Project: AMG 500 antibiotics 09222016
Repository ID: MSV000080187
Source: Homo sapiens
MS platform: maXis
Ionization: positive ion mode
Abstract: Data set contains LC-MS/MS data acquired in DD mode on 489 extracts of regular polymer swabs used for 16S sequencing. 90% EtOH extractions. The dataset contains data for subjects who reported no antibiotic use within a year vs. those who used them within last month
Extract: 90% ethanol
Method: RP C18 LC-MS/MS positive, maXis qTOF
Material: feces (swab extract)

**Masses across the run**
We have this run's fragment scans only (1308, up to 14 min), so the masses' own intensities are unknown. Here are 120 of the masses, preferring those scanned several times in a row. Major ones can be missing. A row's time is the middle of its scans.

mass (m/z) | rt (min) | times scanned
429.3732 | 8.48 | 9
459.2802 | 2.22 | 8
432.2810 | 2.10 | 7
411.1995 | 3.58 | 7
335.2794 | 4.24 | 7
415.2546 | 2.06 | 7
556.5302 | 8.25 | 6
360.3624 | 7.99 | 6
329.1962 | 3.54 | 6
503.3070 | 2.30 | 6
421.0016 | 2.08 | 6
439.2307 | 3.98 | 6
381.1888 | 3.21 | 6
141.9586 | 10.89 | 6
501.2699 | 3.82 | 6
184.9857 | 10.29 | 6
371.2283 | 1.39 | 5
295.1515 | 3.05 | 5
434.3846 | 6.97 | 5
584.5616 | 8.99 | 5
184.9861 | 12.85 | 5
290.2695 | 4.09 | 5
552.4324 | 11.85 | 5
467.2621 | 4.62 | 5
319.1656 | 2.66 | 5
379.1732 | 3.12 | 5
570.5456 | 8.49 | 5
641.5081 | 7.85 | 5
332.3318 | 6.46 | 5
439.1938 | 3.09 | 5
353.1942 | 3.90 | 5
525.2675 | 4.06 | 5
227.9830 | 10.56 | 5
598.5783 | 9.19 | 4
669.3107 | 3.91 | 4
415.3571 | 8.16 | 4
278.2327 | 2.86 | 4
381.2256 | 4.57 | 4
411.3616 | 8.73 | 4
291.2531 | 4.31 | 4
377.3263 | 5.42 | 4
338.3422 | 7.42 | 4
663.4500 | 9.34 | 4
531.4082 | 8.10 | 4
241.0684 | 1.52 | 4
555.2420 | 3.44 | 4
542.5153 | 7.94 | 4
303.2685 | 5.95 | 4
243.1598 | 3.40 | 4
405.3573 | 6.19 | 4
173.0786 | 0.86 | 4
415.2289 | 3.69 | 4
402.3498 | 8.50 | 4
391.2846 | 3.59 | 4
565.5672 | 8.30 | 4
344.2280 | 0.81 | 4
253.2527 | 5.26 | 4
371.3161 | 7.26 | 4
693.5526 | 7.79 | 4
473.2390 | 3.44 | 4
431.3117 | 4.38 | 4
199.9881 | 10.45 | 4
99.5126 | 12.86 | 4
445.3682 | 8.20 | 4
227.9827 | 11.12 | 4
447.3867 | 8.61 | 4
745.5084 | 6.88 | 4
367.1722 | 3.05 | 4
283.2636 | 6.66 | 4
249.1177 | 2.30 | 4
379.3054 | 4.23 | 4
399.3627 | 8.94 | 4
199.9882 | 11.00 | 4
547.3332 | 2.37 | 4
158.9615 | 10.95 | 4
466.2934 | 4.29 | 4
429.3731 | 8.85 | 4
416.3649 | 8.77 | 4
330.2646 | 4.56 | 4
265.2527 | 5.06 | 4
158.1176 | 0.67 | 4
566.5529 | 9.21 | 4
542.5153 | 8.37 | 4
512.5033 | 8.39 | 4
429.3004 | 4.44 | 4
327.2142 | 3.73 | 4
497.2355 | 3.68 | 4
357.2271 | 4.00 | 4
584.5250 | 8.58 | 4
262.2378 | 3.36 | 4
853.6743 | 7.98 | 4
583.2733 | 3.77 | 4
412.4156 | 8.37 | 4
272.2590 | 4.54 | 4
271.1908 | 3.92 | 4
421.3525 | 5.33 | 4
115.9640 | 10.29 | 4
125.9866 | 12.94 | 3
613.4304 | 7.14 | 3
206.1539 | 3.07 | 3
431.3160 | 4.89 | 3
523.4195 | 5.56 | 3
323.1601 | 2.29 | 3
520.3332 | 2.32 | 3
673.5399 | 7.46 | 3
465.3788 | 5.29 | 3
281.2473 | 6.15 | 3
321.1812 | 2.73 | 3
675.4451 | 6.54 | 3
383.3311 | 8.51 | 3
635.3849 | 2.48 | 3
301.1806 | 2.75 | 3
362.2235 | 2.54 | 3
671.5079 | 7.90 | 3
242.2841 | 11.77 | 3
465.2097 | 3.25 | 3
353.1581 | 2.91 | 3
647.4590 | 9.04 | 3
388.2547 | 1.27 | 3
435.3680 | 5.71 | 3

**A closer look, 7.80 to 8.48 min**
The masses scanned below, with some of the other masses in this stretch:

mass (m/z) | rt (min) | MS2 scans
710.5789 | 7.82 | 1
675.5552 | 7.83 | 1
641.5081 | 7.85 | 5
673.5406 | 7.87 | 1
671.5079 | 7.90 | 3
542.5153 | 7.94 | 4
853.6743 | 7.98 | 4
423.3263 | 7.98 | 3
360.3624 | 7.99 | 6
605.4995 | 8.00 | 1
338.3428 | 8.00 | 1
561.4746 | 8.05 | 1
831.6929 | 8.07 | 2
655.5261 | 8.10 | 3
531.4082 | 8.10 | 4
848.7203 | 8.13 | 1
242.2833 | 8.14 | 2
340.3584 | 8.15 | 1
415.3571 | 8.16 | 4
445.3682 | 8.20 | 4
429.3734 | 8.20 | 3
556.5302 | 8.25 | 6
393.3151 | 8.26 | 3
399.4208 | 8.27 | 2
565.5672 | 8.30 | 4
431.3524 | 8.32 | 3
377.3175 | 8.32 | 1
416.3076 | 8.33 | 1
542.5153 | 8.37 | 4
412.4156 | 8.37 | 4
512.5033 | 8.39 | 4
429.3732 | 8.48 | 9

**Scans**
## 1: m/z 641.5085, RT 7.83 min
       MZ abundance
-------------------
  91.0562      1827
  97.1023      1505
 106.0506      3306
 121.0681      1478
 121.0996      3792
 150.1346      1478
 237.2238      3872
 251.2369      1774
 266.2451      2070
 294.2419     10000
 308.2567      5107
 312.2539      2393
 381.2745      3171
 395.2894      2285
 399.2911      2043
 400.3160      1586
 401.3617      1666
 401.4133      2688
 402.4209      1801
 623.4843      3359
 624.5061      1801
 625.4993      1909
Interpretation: Likely formula C36H68N2O7 ([M+H]+, ion C36H69N2O7+).

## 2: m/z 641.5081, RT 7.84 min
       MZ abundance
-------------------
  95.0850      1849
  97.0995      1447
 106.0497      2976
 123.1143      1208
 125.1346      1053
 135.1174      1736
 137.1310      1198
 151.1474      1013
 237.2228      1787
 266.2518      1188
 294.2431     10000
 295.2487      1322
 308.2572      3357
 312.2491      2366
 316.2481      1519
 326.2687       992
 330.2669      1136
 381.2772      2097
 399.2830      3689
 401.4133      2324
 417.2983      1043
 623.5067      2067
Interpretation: Likely formula C36H68N2O7 ([M+H]+, ion C36H69N2O7+). (p = 0.74).
Peaks:
m/z 95.0850 C7H11+
m/z 106.0497 C3H8NO3+
m/z 135.1174 C10H15+
m/z 151.1474 C11H19+
m/z 294.2431 C18H32NO2+
m/z 308.2572 C19H34NO2+
m/z 316.2481 C17H34NO4+
m/z 326.2687 C19H36NO3+
m/z 330.2669 C21H34N2O+•
m/z 399.2830 C21H39N2O5+
m/z 401.4133 C29H53+

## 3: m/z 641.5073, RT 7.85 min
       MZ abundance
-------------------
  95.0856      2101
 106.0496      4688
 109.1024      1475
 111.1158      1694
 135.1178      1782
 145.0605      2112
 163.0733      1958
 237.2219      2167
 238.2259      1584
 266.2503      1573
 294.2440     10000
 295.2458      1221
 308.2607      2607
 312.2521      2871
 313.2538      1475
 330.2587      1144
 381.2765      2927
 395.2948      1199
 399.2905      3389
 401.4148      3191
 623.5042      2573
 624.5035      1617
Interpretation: Likely formula C36H68N2O7 ([M+H]+, ion C36H69N2O7+). (p = 0.95). Class: Carboxylic acids and derivatives.
Structure candidates for C36H68N2O7 [M+H]+, most likely first:
CC(C)CCCCCCCCCCCC(=O)OC(CCCCCCCCCCC(C)C)CC(=O)NCC(=O)NC(CO)C(=O)O, p=13%
NAGlySer 15:0/16:0, CCCCCCCCCCCCCCC(=O)OC(CCCCCCCC)CCCCCCC(=O)NCC(=O)NC(CO)C(=O)O, p=11%
Topostin D (D640), CCCCCCCCCCCCCC(CC(=O)NCC(=O)NC(CO)C(=O)O)OC(=O)CCCCCCCCCCCC(C)C, p=9%
something else, p=67%
Peaks:
m/z 95.0856 C7H11+
m/z 106.0496 C3H8NO3+
m/z 111.1158 C8H15+
m/z 145.0605 C5H9N2O3+
m/z 237.2219 C16H29O+
m/z 294.2440 C18H32NO2+
m/z 312.2521 C18H34NO3+
m/z 313.2538 C22H33O+
m/z 381.2765 C21H37N2O4+
m/z 401.4148 C29H53+
m/z 624.5035 C36H68N2O6+•

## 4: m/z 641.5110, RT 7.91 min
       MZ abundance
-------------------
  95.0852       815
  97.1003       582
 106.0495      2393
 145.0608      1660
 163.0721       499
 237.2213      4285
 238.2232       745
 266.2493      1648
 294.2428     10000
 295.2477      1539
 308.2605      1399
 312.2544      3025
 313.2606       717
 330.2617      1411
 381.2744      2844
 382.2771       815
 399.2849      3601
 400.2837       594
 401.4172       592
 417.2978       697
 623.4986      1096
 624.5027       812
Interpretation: Likely formula C36H68N2O7 ([M+H]+, ion C36H69N2O7+). (p = 0.98).
Structure candidates for C36H68N2O7 [M+H]+, most likely first:
Topostin D (D640), CCCCCCCCCCCCCC(CC(=O)NCC(=O)NC(CO)C(=O)O)OC(=O)CCCCCCCCCCCC(C)C, p=14%
CC(C)CCCCCCCCCCCC(=O)OC(CCCCCCCCCCC(C)C)CC(=O)NCC(=O)NC(CO)C(=O)O, p=14%
NAGlySer 15:0/16:0, CCCCCCCCCCCCCCC(=O)OC(CCCCCCCC)CCCCCCC(=O)NCC(=O)NC(CO)C(=O)O, p=4%
something else, p=68%
Peaks:
m/z 95.0852 C7H11+
m/z 97.1003 C7H13+
m/z 106.0495 C3H8NO3+
m/z 145.0608 C5H9N2O3+
m/z 163.0721 C5H11N2O4+
m/z 237.2213 C16H29O+
m/z 266.2493 C17H32NO+
m/z 294.2428 C18H32NO2+
m/z 312.2544 C18H34NO3+
m/z 330.2617 C18H36NO4+
m/z 381.2744 C21H37N2O4+
m/z 399.2849 C21H39N2O5+
m/z 417.2978 C21H41N2O6+
m/z 623.4986 C36H67N2O6+

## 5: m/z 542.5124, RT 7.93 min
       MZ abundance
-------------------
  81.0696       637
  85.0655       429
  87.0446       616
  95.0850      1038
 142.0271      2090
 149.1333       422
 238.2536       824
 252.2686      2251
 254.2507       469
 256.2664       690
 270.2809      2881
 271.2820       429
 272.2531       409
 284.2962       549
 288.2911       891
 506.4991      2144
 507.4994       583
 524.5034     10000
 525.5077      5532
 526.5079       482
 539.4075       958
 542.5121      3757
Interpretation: Likely formula C33H67NO4 ([M+H]+, ion C33H68NO4+). (p = 0.95). Class: Sphingolipids.
Peaks:
m/z 81.0696 C6H9+
m/z 85.0655 C5H9O+
m/z 87.0446 C4H7O2+
m/z 95.0850 C7H11+
m/z 149.1333 C11H17+
m/z 238.2536 C16H32N+
m/z 252.2686 C17H34N+
m/z 284.2962 C18H38NO+
m/z 288.2911 C17H38NO2+
m/z 524.5034 C33H66NO3+
m/z 542.5121 C33H68NO4+ (precursor)

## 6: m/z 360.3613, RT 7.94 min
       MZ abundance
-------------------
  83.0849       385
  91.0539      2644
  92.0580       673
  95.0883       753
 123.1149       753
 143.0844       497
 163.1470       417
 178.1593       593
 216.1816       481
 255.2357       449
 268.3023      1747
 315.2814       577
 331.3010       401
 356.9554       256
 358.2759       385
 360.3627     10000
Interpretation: [M]+ of C25H46N; probably Cetalkonium, CCCCCCCCCCCCCCCC[N+](C)(C)Cc1ccccc1 or a near isomer.

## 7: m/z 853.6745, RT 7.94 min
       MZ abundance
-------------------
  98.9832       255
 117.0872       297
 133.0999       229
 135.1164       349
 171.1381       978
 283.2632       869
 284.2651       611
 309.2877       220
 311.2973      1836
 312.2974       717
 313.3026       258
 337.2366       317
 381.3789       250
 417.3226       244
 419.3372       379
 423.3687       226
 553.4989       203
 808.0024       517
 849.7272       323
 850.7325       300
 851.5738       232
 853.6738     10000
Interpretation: Composition C48H94NaO10+; not identified further. Another ion of the same compound would help confirm this.

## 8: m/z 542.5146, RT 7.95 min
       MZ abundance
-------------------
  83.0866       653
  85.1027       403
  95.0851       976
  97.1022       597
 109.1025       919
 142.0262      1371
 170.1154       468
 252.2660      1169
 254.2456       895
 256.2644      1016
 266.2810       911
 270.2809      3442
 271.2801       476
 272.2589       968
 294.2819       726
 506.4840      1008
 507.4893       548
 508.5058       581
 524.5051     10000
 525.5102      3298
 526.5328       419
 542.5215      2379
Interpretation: Tentatively the lipid Cer 33:0;O3 (C33H67NO4, [M+H]+). A better scan would help confirm this. (p = 0.69).
Peaks:
m/z 95.0851 C7H11+
m/z 256.2644 C16H34NO+
m/z 272.2589 C16H34NO2+
m/z 524.5051 C33H66NO3+

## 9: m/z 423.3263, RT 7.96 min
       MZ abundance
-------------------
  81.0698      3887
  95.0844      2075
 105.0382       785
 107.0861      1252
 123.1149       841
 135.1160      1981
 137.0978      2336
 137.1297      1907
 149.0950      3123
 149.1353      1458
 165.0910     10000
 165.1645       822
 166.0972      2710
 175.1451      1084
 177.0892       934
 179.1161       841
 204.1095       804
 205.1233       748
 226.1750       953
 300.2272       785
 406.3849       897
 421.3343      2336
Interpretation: Best ion formula, uncertain: C29H43O2+. (p = 0.86).
Peaks:
m/z 81.0698 C6H9+
m/z 95.0844 C7H11+
m/z 107.0861 C8H11+
m/z 135.1160 C10H15+
m/z 149.0950 C10H13O+
m/z 165.0910 C10H13O2+
m/z 165.1645 C12H21+
m/z 205.1233 C13H17O2+

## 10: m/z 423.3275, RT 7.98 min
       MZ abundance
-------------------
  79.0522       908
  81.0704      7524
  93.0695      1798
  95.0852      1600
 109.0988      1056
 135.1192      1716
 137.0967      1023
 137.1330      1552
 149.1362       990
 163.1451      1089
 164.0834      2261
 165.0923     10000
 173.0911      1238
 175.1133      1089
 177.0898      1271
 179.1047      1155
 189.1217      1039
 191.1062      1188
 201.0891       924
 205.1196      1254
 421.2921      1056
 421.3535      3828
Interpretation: Best ion formula, uncertain: C29H43O2+.

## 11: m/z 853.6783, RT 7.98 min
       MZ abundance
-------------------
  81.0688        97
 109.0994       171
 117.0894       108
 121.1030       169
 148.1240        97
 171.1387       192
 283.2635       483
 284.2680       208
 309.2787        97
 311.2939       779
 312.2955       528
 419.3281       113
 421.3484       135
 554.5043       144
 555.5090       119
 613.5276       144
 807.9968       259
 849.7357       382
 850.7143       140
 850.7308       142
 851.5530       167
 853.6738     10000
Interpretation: Best ion formula, uncertain: C48H94NaO10+. Another ion of the same compound would help confirm this.

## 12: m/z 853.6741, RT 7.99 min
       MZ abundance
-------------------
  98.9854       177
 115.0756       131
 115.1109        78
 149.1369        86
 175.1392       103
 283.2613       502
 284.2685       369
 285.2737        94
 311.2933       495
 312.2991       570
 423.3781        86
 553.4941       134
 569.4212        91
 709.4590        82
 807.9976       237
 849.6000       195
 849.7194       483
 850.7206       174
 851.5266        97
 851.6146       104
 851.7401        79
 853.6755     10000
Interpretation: Composition C48H94NaO10+; not identified further. Another ion of the same compound would help confirm this.

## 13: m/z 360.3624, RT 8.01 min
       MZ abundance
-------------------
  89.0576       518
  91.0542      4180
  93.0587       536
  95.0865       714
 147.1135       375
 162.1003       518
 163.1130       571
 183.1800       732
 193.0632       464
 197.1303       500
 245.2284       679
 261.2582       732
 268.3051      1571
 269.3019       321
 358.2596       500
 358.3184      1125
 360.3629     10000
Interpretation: [M]+ of C25H46N; probably Cetalkonium, CCCCCCCCCCCCCCCC[N+](C)(C)Cc1ccccc1 or a near isomer.

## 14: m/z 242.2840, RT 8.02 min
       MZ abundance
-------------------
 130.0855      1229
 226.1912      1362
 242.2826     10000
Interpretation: Best ion formula, uncertain: C16H36N+. A better scan would help confirm this.

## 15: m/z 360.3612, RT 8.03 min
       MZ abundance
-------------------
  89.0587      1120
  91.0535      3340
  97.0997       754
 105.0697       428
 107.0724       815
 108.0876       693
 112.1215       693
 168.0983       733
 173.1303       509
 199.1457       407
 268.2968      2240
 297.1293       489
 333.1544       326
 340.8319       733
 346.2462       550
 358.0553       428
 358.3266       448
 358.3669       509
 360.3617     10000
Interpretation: [M]+ of C25H46N; probably Cetalkonium, CCCCCCCCCCCCCCCC[N+](C)(C)Cc1ccccc1 or a near isomer.

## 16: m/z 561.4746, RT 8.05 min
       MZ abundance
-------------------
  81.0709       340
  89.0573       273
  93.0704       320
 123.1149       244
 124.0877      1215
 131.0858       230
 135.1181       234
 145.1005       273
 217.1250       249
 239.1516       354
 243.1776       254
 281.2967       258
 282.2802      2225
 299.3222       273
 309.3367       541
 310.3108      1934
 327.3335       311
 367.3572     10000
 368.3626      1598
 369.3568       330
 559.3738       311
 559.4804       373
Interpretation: Best ion formula, uncertain: C32H65O7+. (p = 0.54).
Structure candidates for C32H64O7 [M+H]+, most likely first:
CCCCCCCCCCCCCCCCCCCCCC(=O)OCCOCCOCCOCCOCCO (in silico), p=21%
something else, p=79%
Peaks:
m/z 367.3572 C24H47O2+

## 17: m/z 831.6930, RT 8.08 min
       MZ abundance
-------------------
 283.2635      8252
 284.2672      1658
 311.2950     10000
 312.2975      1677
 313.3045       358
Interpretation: Best ion formula, uncertain: C48H95O10+. Another ion of the same compound would help confirm this. (p = 0.89).
Peaks:
m/z 283.2635 C18H35O2+
m/z 311.2950 C20H39O2+

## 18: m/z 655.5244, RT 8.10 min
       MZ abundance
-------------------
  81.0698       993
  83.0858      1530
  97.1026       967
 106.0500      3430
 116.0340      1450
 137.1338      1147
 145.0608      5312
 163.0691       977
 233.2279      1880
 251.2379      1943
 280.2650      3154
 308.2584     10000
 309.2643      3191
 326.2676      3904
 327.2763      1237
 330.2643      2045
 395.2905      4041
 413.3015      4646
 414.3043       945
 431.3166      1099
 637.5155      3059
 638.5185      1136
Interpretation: Likely formula C37H70N2O7 ([M+H]+, ion C37H71N2O7+). (p = 0.98).
Structure candidates for C37H70N2O7 [M+H]+, most likely first:
CC(C)CCCCCCCCCCCC(=O)OC(CCCCCCCCCCCC(C)C)CC(=O)NCC(=O)NC(CO)C(=O)O, p=45%
NAGlySer 15:0/17:0, CCCCCCCCCCCCCCC(=O)OC(CCCCCCCC)CCCCCCCC(=O)NCC(=O)NC(CO)C(=O)O, p=7%
something else, p=48%
Peaks:
m/z 81.0698 C6H9+
m/z 83.0858 C6H11+
m/z 106.0500 C3H8NO3+
m/z 116.0340 C4H6NO3+
m/z 145.0608 C5H9N2O3+
m/z 251.2379 C17H31O+
m/z 280.2650 C18H34NO+
m/z 308.2584 C19H34NO2+
m/z 326.2676 C19H36NO3+
m/z 330.2643 C18H36NO4+
m/z 395.2905 C22H39N2O4+
m/z 413.3015 C22H41N2O5+
m/z 637.5155 C37H69N2O6+

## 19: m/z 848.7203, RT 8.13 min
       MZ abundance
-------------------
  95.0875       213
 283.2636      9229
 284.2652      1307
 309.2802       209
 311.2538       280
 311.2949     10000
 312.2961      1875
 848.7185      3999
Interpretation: [M+NH4]+ of C48H94O10; a weak lead is CCCCCCCCCCCCCCCCCC(=O)OCCOCCOCCOCCOCCOCCOCCOC(=O)CCCCCCCCCCCCCCC or something close to it. (p = 0.53). Class: Glycerolipids.
Structure candidates for C48H94O10 [M+NH4]+, most likely first:
CCCCCCCCCCCCCCCCCC(=O)OCCOCCOCCOCCOCCOCCOCCOC(=O)CCCCCCCCCCCCCCC, p=46%
something else, p=54%
Peaks:
m/z 283.2636 C18H35O2+
m/z 311.2949 C20H39O2+
m/z 848.7185 C48H98NO10+ (precursor)

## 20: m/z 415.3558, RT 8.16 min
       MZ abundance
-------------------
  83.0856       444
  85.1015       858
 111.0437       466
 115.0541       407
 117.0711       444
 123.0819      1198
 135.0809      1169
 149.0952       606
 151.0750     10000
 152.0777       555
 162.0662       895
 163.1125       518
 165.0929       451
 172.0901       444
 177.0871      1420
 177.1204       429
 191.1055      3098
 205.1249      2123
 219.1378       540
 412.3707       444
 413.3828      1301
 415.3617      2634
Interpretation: Composition C28H47O2+; not identified further. (p = 0.99).
Structure candidates for C28H46O2 [M+H]+, most likely first:
CC(C)=CCCC(C)CCCC(C)CCCC1(C)CCc2cc(O)c(C)c(C)c2O1, p=14%
CC(C)=CCCC(C)CCCC(C)CCCC1(C)CCc2c(C)c(O)cc(C)c2O1, p=7%
something else, p=79%
Peaks:
m/z 83.0856 C6H11+
m/z 85.1015 C6H13+
m/z 111.0437 C6H7O2+
m/z 115.0541 C9H7+
m/z 135.0809 C9H11O+
m/z 149.0952 C10H13O+
m/z 151.0750 C9H11O2+
m/z 163.1125 C11H15O+
m/z 191.1055 C12H15O2+
m/z 219.1378 C14H19O2+

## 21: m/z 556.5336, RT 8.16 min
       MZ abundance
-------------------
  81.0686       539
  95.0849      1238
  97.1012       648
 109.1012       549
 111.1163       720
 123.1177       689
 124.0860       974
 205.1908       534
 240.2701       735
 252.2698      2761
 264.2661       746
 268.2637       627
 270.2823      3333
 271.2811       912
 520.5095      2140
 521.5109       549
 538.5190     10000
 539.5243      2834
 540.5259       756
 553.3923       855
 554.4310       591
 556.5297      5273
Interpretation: Likely formula C34H69NO4 ([M+H]+, ion C34H70NO4+). (p = 0.89).
Peaks:
m/z 95.0849 C7H11+
m/z 97.1012 C7H13+
m/z 109.1012 C8H13+
m/z 111.1163 C8H15+
m/z 252.2698 C17H34N+
m/z 268.2637 C17H34NO+
m/z 520.5095 C34H66NO2+
m/z 538.5190 C34H68NO3+

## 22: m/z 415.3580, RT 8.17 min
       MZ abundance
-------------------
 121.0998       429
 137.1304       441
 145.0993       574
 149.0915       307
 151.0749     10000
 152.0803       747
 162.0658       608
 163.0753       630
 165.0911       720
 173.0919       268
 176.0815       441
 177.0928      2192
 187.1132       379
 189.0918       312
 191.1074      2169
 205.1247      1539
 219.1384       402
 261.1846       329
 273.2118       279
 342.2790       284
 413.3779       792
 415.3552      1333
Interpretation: Best ion formula, uncertain: C28H47O2+. A better scan would help confirm this. (p = 0.85).
Structure candidates for C28H46O2 [M+H]+, most likely first:
CC(=CCCC1(C)CCc2cc(O)c(C)c(C)c2O1)CCCC(C)CCCC(C)C, p=11%
CC(C)=CCCC(C)CCCC(C)CCCC1(C)CCc2cc(O)c(C)c(C)c2O1, p=11%
CC(=CCCC(C)CCCC1(C)CCc2cc(O)c(C)c(C)c2O1)CCCC(C)C, p=11%
CC(=CCCC(C)CCCC1(C)CCc2c(C)c(O)cc(C)c2O1)CCCC(C)C, p=6%
dehydro-gamma-tocopherol, Cc1c(O)cc2c(c1C)OC(C)(CCCC(C)CCCC(C)CCCC(C)C)C=C2, p=5%
something else, p=56%
Peaks:
m/z 151.0749 C9H11O2+
m/z 163.0753 C10H11O2+
m/z 165.0911 C10H13O2+
m/z 191.1074 C12H15O2+
m/z 219.1384 C14H19O2+
m/z 415.3552 C28H47O2+ (precursor)

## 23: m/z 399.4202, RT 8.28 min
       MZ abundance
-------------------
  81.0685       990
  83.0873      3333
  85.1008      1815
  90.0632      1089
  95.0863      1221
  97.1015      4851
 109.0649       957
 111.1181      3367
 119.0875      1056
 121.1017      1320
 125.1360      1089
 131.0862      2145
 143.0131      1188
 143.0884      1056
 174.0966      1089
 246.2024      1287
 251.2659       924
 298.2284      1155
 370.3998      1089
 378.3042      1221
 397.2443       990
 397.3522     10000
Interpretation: Best ion formula, uncertain: C26H55O2+.

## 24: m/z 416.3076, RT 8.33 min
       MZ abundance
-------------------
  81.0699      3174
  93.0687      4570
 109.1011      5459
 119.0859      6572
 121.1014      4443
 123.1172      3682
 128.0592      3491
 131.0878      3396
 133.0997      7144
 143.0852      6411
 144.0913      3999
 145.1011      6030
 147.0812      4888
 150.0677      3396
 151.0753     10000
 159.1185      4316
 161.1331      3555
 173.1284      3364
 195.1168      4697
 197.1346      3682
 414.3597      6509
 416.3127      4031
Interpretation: Low-mass fragments fit 161.1331 C12H17+, 145.1011 C11H13+, 143.0852 C11H11+, 123.1172 C9H15+, 121.1014 C9H13+, 119.0859 C9H11+, 109.1011 C8H13+, 81.0699 C6H9+. No formula scored well. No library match.

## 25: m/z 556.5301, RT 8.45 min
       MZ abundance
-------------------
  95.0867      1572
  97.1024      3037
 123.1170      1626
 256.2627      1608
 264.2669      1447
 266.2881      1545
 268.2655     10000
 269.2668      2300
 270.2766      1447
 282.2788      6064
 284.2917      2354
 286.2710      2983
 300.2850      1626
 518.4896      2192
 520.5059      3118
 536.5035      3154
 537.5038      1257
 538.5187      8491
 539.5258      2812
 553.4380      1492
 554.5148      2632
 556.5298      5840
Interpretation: Composition C34H70NO4+; not identified further.

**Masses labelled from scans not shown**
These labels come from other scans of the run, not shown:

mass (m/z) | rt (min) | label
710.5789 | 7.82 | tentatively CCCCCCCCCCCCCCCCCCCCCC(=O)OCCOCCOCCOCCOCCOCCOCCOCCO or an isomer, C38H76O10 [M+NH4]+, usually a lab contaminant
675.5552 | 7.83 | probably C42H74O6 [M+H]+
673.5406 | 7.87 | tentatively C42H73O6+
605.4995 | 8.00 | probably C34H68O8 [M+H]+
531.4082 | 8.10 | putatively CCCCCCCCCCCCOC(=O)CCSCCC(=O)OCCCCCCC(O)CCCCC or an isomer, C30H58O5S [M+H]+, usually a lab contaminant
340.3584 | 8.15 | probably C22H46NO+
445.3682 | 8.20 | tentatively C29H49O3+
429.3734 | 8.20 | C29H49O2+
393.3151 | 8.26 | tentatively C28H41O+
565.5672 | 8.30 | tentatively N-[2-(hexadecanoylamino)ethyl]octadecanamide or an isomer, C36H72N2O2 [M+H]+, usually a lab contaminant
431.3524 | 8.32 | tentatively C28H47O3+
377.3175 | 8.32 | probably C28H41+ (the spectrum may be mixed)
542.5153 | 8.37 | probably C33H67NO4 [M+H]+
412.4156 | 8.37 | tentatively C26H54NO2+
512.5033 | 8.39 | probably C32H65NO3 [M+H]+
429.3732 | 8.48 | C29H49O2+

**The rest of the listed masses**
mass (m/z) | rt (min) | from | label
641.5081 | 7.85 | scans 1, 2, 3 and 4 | probably C36H68N2O7 [M+H]+
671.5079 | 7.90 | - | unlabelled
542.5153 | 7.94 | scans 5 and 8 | tentatively Cer 33:0;O3, C33H67NO4 [M+H]+
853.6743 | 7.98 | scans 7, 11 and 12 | probably C48H94NaO10+
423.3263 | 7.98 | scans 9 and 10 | tentatively C29H43O2+
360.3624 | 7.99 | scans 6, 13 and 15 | likely Cetalkonium or an isomer, C25H46N [M]+, usually a lab contaminant
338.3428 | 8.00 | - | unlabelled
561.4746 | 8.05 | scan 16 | tentatively C32H65O7+
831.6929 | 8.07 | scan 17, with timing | probably [M+H]+ of the molecule that gives 848.7203 (C48H94O10), usually a lab contaminant
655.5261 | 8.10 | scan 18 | probably C37H70N2O7 [M+H]+
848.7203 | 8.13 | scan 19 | tentatively CCCCCCCCCCCCCCCCCC(=O)OCCOCCOCCOCCOCCOCCOCCOC(=O)CCCCCCCCCCCCCCC or an isomer, C48H94O10 [M+NH4]+, usually a lab contaminant
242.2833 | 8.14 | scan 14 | tentatively C16H36N+
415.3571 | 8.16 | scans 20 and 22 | C28H47O2+
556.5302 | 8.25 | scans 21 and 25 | probably C34H69NO4 [M+H]+
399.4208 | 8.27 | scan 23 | tentatively C26H55O2+
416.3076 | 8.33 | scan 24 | unlabelled

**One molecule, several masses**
- At 8.13 min, 2 masses probably come from one molecule, tentatively CCCCCCCCCCCCCCCCCC(=O)OCCOCCOCCOCCOCCOCCOCCOC(=O)CCCCCCCCCCCCCCC or an isomer (C48H94O10), usually a lab contaminant: 848.7203 [M+NH4]+ and 831.6929 [M+H]+.